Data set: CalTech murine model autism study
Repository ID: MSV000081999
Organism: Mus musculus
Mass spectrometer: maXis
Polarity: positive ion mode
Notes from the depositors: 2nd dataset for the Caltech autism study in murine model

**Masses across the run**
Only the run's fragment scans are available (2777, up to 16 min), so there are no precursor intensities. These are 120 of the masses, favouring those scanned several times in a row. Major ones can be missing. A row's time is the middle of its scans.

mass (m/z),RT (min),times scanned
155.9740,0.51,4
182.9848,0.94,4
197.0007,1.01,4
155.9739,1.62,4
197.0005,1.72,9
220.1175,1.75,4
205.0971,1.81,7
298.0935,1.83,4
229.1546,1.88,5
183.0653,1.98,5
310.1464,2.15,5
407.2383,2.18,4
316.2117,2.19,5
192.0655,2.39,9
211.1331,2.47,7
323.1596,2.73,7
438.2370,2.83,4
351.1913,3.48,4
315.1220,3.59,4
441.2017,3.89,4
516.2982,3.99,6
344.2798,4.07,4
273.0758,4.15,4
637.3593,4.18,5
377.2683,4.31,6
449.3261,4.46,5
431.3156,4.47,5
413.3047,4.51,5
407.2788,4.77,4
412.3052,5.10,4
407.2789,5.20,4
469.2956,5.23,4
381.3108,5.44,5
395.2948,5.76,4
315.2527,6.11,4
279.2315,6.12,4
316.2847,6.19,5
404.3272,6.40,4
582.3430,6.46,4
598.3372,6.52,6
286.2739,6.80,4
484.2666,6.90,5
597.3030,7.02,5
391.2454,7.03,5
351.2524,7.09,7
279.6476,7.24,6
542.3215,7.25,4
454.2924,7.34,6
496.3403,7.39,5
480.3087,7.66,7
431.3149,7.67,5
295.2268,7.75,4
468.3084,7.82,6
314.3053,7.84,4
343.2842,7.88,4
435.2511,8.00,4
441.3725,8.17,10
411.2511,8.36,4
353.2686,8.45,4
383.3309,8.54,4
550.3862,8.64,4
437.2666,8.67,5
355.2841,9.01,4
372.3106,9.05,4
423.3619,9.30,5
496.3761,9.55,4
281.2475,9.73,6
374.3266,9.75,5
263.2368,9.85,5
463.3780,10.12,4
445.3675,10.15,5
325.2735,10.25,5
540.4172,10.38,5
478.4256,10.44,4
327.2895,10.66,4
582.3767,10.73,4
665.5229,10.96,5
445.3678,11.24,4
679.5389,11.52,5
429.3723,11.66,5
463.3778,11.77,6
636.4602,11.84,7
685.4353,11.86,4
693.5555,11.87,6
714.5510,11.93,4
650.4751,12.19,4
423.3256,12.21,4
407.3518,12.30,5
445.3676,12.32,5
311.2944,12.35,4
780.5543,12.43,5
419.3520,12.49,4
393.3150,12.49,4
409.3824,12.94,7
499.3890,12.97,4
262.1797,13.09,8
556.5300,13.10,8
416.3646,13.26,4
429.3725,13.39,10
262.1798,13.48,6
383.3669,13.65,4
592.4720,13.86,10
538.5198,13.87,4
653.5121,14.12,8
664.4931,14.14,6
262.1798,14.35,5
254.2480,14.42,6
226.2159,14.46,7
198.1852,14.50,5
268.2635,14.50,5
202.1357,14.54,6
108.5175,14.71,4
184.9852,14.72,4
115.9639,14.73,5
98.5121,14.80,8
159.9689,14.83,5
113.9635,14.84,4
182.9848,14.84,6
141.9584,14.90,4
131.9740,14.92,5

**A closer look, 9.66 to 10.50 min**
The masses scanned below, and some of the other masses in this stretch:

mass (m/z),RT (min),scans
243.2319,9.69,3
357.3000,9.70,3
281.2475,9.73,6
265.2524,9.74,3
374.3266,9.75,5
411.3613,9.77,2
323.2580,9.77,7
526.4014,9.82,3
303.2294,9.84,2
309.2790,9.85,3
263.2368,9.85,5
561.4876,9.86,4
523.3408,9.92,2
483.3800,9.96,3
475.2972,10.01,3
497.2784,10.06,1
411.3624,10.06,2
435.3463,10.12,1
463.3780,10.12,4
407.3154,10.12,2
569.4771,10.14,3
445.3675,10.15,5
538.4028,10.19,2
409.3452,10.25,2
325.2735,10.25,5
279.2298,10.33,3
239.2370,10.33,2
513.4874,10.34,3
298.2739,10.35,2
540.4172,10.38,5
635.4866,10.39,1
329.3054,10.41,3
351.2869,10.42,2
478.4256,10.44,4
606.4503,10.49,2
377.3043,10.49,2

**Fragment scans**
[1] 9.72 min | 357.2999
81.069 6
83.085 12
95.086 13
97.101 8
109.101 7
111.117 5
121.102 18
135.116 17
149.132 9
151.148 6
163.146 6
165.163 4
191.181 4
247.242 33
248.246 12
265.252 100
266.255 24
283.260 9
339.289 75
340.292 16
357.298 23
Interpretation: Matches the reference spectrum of MG 18:1: C21H40O4, ion [M+H]+.
Annotated peaks: 357.298 = precursor | 339.289 = C21H39O3+ loss of H2O | 265.252 = C18H33O+ loss of C3H8O3 | 247.242 = C18H31+ | 165.163 = C12H21+ | 151.148 = C11H19+ | 149.132 = C11H17+ | 135.116 = C10H15+ | 121.102 = C9H13+ | 111.117 = C8H15+ | 109.101 = C8H13+ | 97.101 = C7H13+ | 95.086 = C7H11+ | 83.085 = C6H11+ | 81.069 = C6H9+

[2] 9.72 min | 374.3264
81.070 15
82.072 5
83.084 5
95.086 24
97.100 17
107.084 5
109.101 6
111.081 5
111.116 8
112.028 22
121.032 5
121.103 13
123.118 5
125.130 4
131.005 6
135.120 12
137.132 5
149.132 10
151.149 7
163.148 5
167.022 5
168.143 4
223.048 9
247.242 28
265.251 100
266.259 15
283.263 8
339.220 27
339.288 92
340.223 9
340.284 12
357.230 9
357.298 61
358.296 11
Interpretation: Appears at about the same time as scan 1, and the two masses fit one molecule, C21H40O4, as [M+H]+ there and [M+NH4]+ here. So this ion is probably C21H44NO4+.

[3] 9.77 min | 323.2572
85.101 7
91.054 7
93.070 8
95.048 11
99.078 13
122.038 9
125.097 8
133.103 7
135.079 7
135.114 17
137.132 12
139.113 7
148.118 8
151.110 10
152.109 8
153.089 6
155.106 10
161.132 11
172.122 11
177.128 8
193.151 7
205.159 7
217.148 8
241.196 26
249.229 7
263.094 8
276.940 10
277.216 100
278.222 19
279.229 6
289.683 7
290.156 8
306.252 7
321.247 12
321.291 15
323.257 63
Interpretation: Best ion formula, uncertain: C20H35O3+. (p = 0.83).
Annotated peaks: 323.257 = precursor | 277.216 = C18H29O2+ loss of C2H6O | 205.159 = C14H21O+ | 177.128 = C12H17O+ | 161.132 = C12H17+ | 155.106 = C9H15O2+ | 137.132 = C10H17+ | 125.097 = C8H13O+ | 95.048 = C6H7O+ | 93.070 = C7H9+ | 91.054 = C7H7+ | 85.101 = C6H13+

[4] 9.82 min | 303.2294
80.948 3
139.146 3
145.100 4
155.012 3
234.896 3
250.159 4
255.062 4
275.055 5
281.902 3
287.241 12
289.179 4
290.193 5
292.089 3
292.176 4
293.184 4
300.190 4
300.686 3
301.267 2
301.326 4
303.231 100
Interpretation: Ion formula C18H32NaO2+; adduct and structure open. A better scan would help confirm this.

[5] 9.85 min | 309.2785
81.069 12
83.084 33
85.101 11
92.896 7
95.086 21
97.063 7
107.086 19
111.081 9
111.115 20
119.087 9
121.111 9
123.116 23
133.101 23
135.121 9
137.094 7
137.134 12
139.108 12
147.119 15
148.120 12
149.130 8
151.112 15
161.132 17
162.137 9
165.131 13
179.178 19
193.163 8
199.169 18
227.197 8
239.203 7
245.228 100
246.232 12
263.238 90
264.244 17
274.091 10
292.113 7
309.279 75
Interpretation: Ion formula C20H37O2+; adduct and structure open. A better scan would help confirm this.

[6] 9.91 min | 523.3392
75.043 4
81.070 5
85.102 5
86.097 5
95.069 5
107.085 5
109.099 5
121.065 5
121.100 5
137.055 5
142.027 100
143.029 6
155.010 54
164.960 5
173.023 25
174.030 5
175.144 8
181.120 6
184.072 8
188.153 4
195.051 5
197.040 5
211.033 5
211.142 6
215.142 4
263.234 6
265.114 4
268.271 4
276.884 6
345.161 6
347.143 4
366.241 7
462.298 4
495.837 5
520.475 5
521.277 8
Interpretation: Best ion formula, uncertain: C31H48NaO5+. (p = 0.68).
Annotated peaks: 263.234 = C16H32NaO+ | 181.120 = C9H18NaO2+ | 142.027 = C6H6O4+• | 121.065 = C8H9O+ | 107.085 = C8H11+ | 81.070 = C6H9+ | 75.043 = C3H7O2+
Candidates for C31H48O5 [M+Na]+, with the chance of each: Tisocalcitate, C=C1C(=CC=C2CCCC3(C)C2CCC3C(C)C=CC(O)C(C)(C)C(=O)OC(C)C)CC(O)CC1O (0.10) | something else (0.90)

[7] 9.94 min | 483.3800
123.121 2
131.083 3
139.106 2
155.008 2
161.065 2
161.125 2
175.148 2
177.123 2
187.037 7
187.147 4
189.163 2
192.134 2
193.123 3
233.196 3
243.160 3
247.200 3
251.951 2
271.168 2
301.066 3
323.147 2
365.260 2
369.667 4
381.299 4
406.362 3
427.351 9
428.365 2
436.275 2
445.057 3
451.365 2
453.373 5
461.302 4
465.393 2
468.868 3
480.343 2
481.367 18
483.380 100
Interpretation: Best ion formula, uncertain: C30H52NaO3+. A better scan would help confirm this.

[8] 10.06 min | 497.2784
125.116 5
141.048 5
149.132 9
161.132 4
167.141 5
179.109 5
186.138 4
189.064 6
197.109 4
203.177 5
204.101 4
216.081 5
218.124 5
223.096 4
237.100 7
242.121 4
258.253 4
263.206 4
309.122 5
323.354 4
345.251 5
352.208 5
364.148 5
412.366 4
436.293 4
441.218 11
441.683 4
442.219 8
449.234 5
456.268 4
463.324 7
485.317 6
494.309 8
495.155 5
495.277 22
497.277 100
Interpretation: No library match. No confident formula. By mass alone: 161.132 C12H17+, 149.132 C11H17+.

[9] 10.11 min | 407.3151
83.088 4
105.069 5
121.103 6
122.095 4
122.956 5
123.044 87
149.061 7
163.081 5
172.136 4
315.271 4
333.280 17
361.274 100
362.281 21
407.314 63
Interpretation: Best ion formula, uncertain: C25H43O4+. A better scan would help confirm this. (p = 0.81).
Annotated peaks: 407.314 = precursor | 362.281 = C23H38O3+• | 361.274 = C23H37O3+ loss of C2H6O | 149.061 = C9H9O2+ | 123.044 = C7H7O2+

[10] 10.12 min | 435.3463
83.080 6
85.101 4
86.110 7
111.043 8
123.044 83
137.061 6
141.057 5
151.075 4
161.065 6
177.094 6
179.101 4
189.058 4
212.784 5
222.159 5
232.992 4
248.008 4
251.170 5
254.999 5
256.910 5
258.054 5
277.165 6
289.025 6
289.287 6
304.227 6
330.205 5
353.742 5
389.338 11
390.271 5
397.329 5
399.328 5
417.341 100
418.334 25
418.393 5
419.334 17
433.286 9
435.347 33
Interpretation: Likely formula C27H46O4 ([M+H]+, ion C27H47O4+).

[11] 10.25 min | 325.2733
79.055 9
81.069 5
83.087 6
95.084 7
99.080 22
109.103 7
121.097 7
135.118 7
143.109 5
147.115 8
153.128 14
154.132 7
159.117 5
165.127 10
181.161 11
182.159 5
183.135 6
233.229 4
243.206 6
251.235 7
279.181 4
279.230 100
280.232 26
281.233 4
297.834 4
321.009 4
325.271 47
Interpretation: Ion formula C20H37O3+; adduct and structure open. A better scan would help confirm this.

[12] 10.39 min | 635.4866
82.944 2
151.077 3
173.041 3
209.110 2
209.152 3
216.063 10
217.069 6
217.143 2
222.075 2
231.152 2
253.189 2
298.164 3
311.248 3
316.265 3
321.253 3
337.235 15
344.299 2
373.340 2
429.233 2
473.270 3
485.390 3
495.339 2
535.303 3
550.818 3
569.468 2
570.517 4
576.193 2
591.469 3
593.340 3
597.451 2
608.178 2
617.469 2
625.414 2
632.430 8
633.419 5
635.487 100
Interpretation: Best ion formula, uncertain: C36H68NaO7+. This ion alone may not settle the call.

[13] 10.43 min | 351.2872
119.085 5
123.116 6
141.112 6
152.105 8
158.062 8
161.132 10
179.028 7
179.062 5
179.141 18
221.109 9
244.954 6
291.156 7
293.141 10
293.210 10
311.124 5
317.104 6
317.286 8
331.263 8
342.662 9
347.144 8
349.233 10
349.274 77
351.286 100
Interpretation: Ion formula C20H40NaO3+; adduct and structure open. This ion alone may not settle the call.

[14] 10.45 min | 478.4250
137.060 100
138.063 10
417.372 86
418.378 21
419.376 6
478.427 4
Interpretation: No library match. Ranked ion formulas (unconfirmed): C30H56NO3+ 0.65. If right, neutral C30H55NO3, [M+H]+. If C30H56NO3+: fragment formulas: 417.372 C28H49O2+, 137.060 C8H9O2+.

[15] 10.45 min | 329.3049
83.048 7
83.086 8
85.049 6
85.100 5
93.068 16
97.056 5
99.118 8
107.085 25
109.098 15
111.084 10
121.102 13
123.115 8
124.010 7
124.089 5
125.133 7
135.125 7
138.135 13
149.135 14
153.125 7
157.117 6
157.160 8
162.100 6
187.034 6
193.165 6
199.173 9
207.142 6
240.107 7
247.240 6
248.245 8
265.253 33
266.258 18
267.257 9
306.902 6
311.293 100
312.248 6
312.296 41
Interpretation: Ion formula C20H41O3+; adduct and structure open.

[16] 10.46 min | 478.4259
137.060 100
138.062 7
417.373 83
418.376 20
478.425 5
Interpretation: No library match. Ranked ion formulas (unconfirmed): C30H56NO3+ 0.46.

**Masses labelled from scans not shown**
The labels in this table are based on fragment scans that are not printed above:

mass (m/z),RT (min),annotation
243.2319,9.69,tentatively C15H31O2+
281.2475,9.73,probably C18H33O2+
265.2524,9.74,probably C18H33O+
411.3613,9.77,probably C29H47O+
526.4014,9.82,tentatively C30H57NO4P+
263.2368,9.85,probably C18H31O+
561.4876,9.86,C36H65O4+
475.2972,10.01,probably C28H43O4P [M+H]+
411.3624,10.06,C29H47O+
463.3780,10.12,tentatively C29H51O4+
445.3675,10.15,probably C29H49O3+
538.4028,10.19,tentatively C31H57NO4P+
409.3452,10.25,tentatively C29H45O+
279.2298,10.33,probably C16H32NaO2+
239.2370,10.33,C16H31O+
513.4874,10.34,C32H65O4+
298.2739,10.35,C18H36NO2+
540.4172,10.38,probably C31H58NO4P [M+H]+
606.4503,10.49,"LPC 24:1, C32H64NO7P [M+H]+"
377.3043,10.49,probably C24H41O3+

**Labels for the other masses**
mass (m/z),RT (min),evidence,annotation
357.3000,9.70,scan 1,"putatively MG 18:1, C21H40O4 [M+H]+"
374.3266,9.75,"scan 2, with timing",probably [M+NH4]+ of the molecule that gives 357.3000 (putatively MG 18:1)
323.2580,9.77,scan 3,tentatively C20H35O3+
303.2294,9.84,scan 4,probably C18H32NaO2+
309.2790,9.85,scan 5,probably C20H37O2+
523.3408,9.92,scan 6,tentatively C31H48NaO5+
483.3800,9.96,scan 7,tentatively C30H52NaO3+
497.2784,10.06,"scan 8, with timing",probably [M+Na]+ of the molecule that gives 475.2972 (C28H43O4P)
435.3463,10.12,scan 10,probably C27H46O4 [M+H]+
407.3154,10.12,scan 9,tentatively C25H43O4+
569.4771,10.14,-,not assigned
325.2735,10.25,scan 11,probably C20H37O3+
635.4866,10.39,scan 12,tentatively C36H68NaO7+
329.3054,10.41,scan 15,probably C20H41O3+
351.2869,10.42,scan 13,probably C20H40NaO3+
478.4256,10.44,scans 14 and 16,not assigned

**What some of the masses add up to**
- At 9.70 min, 2 masses probably come from one molecule, putatively MG 18:1 (C21H40O4): 357.3000 [M+H]+ and 374.3266 [M+NH4]+.
- At 10.01 min, 2 masses probably come from one molecule, C28H43O4P: 475.2972 [M+H]+ and 497.2784 [M+Na]+.